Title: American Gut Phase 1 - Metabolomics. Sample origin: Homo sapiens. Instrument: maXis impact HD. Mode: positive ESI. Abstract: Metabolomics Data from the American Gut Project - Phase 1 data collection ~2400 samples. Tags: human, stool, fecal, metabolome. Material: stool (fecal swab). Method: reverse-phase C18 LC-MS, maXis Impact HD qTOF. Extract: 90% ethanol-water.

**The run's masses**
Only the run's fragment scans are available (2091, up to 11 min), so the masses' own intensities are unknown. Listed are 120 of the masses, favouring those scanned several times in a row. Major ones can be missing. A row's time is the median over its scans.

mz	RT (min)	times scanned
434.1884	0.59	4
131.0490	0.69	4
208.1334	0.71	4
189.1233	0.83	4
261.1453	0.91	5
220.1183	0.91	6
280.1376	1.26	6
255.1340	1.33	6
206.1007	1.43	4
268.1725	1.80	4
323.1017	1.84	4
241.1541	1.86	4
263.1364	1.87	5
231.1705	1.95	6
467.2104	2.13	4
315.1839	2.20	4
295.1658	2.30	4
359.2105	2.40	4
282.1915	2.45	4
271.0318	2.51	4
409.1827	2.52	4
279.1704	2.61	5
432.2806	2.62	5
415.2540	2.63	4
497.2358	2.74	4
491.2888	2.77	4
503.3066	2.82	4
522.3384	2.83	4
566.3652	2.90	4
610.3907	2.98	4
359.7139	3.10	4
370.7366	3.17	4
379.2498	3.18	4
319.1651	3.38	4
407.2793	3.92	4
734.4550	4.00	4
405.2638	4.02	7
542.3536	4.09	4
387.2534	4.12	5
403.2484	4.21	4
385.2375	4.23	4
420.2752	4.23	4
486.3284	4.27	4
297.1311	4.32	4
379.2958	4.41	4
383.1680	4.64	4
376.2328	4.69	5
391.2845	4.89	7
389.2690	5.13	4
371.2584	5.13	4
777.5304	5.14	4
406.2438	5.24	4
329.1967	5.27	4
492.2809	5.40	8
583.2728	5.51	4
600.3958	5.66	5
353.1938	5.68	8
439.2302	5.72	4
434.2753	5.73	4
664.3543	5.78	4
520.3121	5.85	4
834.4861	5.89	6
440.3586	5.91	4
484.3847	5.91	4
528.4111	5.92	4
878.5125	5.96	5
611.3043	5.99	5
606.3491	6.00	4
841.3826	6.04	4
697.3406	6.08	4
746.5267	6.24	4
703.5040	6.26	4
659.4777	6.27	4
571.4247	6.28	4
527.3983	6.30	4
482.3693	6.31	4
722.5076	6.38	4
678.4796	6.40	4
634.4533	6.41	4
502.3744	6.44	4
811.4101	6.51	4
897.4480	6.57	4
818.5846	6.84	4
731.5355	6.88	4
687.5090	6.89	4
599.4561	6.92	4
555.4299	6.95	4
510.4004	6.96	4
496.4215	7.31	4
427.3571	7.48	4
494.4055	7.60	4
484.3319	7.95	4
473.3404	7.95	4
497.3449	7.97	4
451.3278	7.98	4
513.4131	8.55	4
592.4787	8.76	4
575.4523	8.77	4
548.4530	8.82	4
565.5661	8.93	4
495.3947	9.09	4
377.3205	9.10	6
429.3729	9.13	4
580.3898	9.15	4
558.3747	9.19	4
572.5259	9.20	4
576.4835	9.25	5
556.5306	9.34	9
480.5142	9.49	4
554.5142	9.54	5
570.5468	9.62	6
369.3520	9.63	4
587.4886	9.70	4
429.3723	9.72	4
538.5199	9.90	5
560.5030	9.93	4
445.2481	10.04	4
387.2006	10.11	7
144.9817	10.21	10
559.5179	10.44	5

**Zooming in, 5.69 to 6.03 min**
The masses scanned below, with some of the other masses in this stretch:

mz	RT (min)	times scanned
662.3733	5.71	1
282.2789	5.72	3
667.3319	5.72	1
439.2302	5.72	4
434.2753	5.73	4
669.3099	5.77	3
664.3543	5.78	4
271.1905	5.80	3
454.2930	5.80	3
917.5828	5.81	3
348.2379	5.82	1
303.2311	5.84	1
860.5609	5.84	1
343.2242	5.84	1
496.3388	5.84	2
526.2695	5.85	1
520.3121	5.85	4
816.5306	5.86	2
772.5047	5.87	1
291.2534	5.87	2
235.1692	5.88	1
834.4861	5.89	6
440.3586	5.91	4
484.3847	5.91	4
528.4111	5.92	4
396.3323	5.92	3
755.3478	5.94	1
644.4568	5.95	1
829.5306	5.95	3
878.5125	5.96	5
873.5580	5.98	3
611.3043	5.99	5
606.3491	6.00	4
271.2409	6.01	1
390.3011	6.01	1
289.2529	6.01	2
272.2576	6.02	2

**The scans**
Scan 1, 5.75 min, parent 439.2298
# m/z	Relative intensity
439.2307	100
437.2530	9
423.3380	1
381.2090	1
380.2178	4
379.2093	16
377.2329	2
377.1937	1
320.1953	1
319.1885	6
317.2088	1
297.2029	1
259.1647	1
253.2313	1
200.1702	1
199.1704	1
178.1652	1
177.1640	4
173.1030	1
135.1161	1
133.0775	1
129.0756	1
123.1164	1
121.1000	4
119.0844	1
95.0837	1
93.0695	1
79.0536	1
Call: C21H36NaO8+; most likely C21H36O8 as [M+Na]+. No structure assigned. Confidence 0.97. Likely class: Carboxylic acids and derivatives.
Assigned peaks: 439.2307: C21H36NaO8+ (precursor); 379.2093: C19H32NaO6+; 297.2029: C15H30NaO4+; 259.1647: C15H24NaO2+; 177.1640: C13H21+; 135.1161: C10H15+; 123.1164: C9H15+; 121.1000: C9H13+; 119.0844: C9H11+; 93.0695: C7H9+; 79.0536: C6H7+

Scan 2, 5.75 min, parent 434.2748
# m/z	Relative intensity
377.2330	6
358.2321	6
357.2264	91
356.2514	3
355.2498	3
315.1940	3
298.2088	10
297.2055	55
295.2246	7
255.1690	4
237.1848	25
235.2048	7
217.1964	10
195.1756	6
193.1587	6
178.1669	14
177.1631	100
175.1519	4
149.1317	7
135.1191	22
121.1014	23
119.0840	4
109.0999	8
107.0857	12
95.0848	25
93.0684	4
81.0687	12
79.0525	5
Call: Comes out with scan 1, and together they fit one molecule, C21H36O8, as [M+Na]+ there and [M+NH4]+ here. So this ion is probably C21H40NO8+.
Assigned peaks: 357.2264: C19H33O6+; 297.2055: C17H29O4+; 295.2246: C18H31O3+; 237.1848: C15H25O2+; 235.2048: C16H27O+; 193.1587: C13H21O+; 177.1631: C13H21+; 149.1317: C11H17+; 121.1014: C9H13+; 107.0857: C8H11+; 95.0848: C7H11+
Structure candidates for C21H36O8 [M+NH4]+, most likely first: [7-acetyloxy-4,4-bis(3-acetyloxypropyl)heptyl] acetate, CC(=O)OCCCC(CCCOC(C)=O)(CCCOC(C)=O)CCCOC(C)=O, p=0.08; [(2S,3S,4R)-2,3,4-triacetyloxytridecyl] acetate, CCCCCCCCCC(OC(C)=O)C(OC(C)=O)C(COC(C)=O)OC(C)=O, p=0.05; not listed, p=0.87

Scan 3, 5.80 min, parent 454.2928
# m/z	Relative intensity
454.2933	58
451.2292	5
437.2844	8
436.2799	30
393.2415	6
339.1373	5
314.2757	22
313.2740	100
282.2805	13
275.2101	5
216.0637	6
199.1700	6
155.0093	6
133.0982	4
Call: Lipid: LPE 16:0 (C21H44NO7P, [M+H]+).
Assigned peaks: 454.2933: C21H45NO7P+ (precursor); 436.2799: C21H43NO6P+; 393.2415: C19H38O6P+; 313.2740: C19H37O3+; 216.0637: C5H15NO6P+; 199.1700: C12H23O2+; 155.0093: C3H8O5P+

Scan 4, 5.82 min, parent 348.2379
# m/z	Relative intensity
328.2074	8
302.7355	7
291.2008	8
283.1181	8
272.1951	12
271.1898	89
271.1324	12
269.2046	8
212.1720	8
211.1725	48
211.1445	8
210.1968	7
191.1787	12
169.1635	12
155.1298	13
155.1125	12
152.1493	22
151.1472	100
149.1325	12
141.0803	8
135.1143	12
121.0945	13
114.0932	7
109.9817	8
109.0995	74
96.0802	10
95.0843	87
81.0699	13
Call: Best ion formula, uncertain: C17H34NO6+. A better scan would help confirm this.

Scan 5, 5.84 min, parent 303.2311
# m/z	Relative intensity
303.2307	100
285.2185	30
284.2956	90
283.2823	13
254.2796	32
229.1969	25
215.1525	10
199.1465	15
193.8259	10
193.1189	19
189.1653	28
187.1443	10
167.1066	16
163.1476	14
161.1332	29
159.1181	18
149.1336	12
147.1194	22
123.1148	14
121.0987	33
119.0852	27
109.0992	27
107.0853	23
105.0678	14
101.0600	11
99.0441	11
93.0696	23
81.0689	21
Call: The ion is C20H31O2+. A better scan would help confirm this.

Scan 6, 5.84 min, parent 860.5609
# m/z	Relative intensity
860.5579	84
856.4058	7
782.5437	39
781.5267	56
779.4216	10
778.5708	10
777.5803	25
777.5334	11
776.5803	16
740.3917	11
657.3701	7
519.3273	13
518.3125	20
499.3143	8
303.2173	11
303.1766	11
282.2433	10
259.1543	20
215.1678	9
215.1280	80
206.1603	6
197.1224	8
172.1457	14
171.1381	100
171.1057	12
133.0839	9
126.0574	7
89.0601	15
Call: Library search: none. No confident formula. Fragments with one fitting formula: 171.1381 C10H19O2+, 89.0601 C4H9O2+. Commonly read as 89.0601 (polyethylene glycol unit), though other structures fit.

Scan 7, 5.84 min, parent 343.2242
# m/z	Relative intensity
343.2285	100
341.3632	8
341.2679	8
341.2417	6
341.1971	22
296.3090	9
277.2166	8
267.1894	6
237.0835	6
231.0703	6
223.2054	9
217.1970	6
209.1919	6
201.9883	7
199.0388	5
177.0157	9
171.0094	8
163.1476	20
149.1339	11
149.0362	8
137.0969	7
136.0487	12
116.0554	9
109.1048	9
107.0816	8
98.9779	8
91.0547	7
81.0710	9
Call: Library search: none. No confident formula. Fragments with one fitting formula: 163.1476 C12H19+, 91.0547 C7H7+. Commonly read as 91.0547 (benzyl or tropylium), though other structures fit.

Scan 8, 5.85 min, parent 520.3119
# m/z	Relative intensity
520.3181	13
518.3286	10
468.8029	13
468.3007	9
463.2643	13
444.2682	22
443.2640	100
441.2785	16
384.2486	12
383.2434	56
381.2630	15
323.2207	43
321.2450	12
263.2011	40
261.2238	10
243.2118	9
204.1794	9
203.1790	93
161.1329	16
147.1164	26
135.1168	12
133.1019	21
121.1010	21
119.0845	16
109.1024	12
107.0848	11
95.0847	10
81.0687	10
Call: The ion is C25H46NO10+. A better scan would help confirm this. Confidence 0.94.
Assigned peaks: 443.2640: C23H39O8+; 383.2434: C21H35O6+; 381.2630: C22H37O5+; 323.2207: C19H31O4+; 321.2450: C23H31N+•; 263.2011: C17H27O2+; 203.1790: C15H23+; 161.1329: C12H17+; 147.1164: C11H15+; 135.1168: C10H15+; 121.1010: C9H13+; 119.0845: C9H11+; 107.0848: C8H11+; 95.0847: C7H11+

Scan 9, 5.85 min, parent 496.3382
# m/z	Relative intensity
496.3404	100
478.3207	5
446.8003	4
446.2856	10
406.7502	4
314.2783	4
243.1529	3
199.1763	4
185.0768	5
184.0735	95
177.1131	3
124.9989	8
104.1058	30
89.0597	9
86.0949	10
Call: Lipid: LPC 16:0 (C24H50NO7P, [M+H]+).
Assigned peaks: 496.3404: C24H51NO7P+ (precursor); 184.0735: C5H15NO4P+; 124.9989: C2H6O4P+

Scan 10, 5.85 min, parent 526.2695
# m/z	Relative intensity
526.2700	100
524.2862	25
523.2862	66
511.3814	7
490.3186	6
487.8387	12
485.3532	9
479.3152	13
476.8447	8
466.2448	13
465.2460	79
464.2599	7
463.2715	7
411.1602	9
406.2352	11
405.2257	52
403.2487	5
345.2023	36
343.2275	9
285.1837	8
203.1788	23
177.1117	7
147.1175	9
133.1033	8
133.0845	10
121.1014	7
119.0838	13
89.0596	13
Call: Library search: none. No confident formula. Fragments with one fitting formula: 147.1175 C11H15+, 121.1014 C9H13+, 89.0596 C4H9O2+. Commonly read as 89.0596 (polyethylene glycol unit), though other structures fit.

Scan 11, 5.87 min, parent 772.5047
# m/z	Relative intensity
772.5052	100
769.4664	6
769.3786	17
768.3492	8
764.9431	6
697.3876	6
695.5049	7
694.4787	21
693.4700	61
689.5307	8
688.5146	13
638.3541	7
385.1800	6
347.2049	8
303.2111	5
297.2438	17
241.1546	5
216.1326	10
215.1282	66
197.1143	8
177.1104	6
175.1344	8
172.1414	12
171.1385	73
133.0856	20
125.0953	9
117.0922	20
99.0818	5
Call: Best ion formula, uncertain: C37H74NO15+. A better scan would help confirm this. Confidence 0.76.
Assigned peaks: 772.5052: C37H74NO15+ (precursor); 385.1800: C26H25O3+; 347.2049: C17H31O7+; 303.2111: C23H27+; 297.2438: C21H31N+•; 215.1282: C11H19O4+; 175.1344: C12H17N+•; 171.1385: C10H19O2+; 125.0953: C8H13O+

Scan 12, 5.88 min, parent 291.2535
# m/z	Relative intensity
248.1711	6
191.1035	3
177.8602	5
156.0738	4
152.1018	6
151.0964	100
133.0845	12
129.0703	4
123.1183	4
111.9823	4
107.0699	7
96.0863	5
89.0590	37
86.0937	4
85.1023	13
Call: C16H35O4+; most likely C16H34O4 as [M+H]+. No structure assigned. A better scan would help confirm this. Confidence 0.87.
Assigned peaks: 151.0964: C6H15O4+; 107.0699: C4H11O3+
Structure candidates for C16H34O4 [M+H]+, most likely first: 2-[2-(2-decoxyethoxy)ethoxy]ethanol, CCCCCCCCCCOCCOCCOCCO, p=0.35; 2-[2-[2-(3-methylnonoxy)ethoxy]ethoxy]ethanol, CCCCCCC(C)CCOCCOCCOCCO, p=0.03; not listed, p=0.62

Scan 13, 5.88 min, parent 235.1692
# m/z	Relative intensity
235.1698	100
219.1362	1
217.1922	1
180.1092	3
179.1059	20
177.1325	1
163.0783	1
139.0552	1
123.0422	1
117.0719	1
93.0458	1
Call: C15H23O2+; most likely C15H22O2 as [M+H]+. No structure assigned. A better scan would help confirm this. Confidence 0.77.
Assigned peaks: 235.1698: C15H23O2+ (precursor); 219.1362: C14H19O2+; 179.1059: C11H15O2+

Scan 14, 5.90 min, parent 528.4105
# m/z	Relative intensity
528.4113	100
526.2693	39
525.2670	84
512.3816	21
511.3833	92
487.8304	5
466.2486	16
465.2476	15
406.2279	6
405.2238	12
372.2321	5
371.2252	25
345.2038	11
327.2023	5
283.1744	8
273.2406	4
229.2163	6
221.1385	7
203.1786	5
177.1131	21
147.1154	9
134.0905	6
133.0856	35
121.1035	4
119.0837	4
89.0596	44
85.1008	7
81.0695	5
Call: C26H58NO9+; most likely C26H54O9 as [M+NH4]+. No structure assigned.

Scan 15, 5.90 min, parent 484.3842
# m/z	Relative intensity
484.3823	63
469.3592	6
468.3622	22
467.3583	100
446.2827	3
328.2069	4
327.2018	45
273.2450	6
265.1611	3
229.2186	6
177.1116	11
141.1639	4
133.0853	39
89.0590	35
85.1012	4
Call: Tentatively CCCCCCCCCCOCCOCCOCCOCCOCCOCCOCCO or a related isomer (C24H50O8, [M+NH4]+). Confidence 0.58.
Assigned peaks: 484.3823: C24H54NO8+ (precursor); 467.3583: C24H51O8+; 327.2018: C14H31O8+; 89.0590: C4H9O2+; 85.1012: C6H13+

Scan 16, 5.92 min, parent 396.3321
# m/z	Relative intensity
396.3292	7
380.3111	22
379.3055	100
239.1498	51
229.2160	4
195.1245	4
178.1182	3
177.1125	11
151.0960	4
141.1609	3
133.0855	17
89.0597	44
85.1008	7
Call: Tentatively 2-[2-[2-[2-(2-decoxyethoxy)ethoxy]ethoxy]ethoxy]ethanol, CCCCCCCCCCOCCOCCOCCOCCOCCO or a related isomer (C20H42O6, [M+NH4]+). Confidence 0.51.
Assigned peaks: 396.3292: C20H46NO6+ (precursor); 379.3055: C20H43O6+; 239.1498: C10H23O6+; 89.0597: C4H9O2+; 85.1008: C6H13+
Structure candidates for C20H42O6 [M+NH4]+, most likely first: 2-[2-[2-[2-(2-decoxyethoxy)ethoxy]ethoxy]ethoxy]ethanol, CCCCCCCCCCOCCOCCOCCOCCOCCO, p=0.35; CC(C)CCCCCCCOCCOCCOCCOCCOCCO, p=0.11; CCCCCCC(C)CCOCCOCCOCCOCCOCCO, p=0.05; CCCCC(C)CCCCOCCOCCOCCOCCOCCO, p=0.05; CCCCCCCC(C)COCCOCCOCCOCCOCCO, p=0.05; not listed, p=0.39

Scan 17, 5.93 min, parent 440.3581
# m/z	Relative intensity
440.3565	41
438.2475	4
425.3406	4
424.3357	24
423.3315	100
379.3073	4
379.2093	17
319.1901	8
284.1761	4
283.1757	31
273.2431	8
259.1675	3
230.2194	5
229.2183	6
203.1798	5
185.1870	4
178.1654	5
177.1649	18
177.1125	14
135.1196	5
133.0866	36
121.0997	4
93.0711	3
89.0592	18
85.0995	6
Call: C22H50NO7+; most likely C22H46O7 as [M+NH4]+. No structure assigned. A better scan would help confirm this. Confidence 0.92.
Assigned peaks: 440.3565: C22H50NO7+ (precursor); 423.3315: C22H47O7+; 283.1757: C12H27O7+; 203.1798: C15H23+; 89.0592: C4H9O2+
Structure candidates for C22H46O7 [M+NH4]+, most likely first: CCCCCCCCCCOCCOCCOCCOCCOCCOCCO, p=0.37; CCCCCCCCC(C)OCCOCCOCCOCCOCCOCCO (in silico), p=0.04; CCCCCC(CCC)COCCOCCOCCOCCOCCOCCO, p=0.04; not listed, p=0.55

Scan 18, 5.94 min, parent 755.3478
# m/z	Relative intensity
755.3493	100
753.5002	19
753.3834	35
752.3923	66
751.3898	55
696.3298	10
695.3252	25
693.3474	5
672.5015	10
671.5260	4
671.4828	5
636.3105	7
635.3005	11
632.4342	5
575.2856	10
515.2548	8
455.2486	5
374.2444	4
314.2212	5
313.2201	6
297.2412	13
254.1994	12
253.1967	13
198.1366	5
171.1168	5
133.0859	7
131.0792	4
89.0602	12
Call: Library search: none. No confident formula. Precursor loses C2H4O2 to 695.3252, C6H12O6 to 575.2856. Fragments with one fitting formula: 171.1168 C13H15+, 89.0602 C4H9O2+. Commonly read as 89.0602 (polyethylene glycol unit), though other structures fit.

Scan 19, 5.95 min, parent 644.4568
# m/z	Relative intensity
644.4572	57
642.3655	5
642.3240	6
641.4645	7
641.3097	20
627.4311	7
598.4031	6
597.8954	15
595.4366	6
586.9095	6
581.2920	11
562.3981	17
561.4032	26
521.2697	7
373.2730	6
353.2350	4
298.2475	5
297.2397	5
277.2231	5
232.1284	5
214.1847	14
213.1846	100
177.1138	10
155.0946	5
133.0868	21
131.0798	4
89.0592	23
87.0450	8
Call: The ion is C31H66NO12+. A better scan would help confirm this.

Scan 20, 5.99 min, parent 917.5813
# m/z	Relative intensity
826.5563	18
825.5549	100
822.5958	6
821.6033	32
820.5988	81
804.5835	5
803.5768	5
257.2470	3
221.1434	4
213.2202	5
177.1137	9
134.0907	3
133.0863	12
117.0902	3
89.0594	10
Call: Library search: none. No confident formula. Fragments with one fitting formula: 89.0594 C4H9O2+.

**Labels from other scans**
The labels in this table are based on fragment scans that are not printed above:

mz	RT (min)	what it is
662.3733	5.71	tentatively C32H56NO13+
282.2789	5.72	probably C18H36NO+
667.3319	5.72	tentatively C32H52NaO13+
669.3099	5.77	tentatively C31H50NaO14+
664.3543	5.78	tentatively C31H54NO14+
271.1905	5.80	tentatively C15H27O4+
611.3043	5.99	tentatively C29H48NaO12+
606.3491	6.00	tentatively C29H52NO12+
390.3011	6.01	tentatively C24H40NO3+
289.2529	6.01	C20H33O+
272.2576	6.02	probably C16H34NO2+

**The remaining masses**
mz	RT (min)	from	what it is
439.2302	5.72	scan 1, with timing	probably [M+Na]+ of the molecule that gives 434.2753 (C21H36O8)
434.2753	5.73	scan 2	probably C21H36O8 [M+NH4]+
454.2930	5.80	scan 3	LPE 16:0, C21H44NO7P [M+H]+
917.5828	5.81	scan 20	not assigned
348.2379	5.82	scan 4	tentatively C17H34NO6+
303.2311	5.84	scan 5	probably C20H31O2+
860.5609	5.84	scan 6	not assigned
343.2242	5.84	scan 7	not assigned
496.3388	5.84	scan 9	LPC 16:0, C24H50NO7P [M+H]+
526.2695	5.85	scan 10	not assigned
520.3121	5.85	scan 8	probably C25H46NO10+
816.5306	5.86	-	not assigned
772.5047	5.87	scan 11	tentatively C37H74NO15+
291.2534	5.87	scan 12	probably C16H34O4 [M+H]+
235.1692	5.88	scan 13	probably C15H22O2 [M+H]+
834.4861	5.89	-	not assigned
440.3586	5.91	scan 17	probably C22H46O7 [M+NH4]+
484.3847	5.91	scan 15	tentatively CCCCCCCCCCOCCOCCOCCOCCOCCOCCOCCO or an isomer, C24H50O8 [M+NH4]+, usually a lab contaminant
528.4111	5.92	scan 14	probably C26H54O9 [M+NH4]+
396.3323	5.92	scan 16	tentatively 2-[2-[2-[2-(2-decoxyethoxy)ethoxy]ethoxy]ethoxy]ethanol or an isomer, C20H42O6 [M+NH4]+, usually a lab contaminant
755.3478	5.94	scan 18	not assigned
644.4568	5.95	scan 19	probably C31H66NO12+
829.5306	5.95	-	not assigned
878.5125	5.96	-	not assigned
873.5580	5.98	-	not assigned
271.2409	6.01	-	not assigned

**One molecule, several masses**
- At 5.73 min, 2 masses probably come from one molecule, C21H36O8: 434.2753 [M+NH4]+ and 439.2302 [M+Na]+.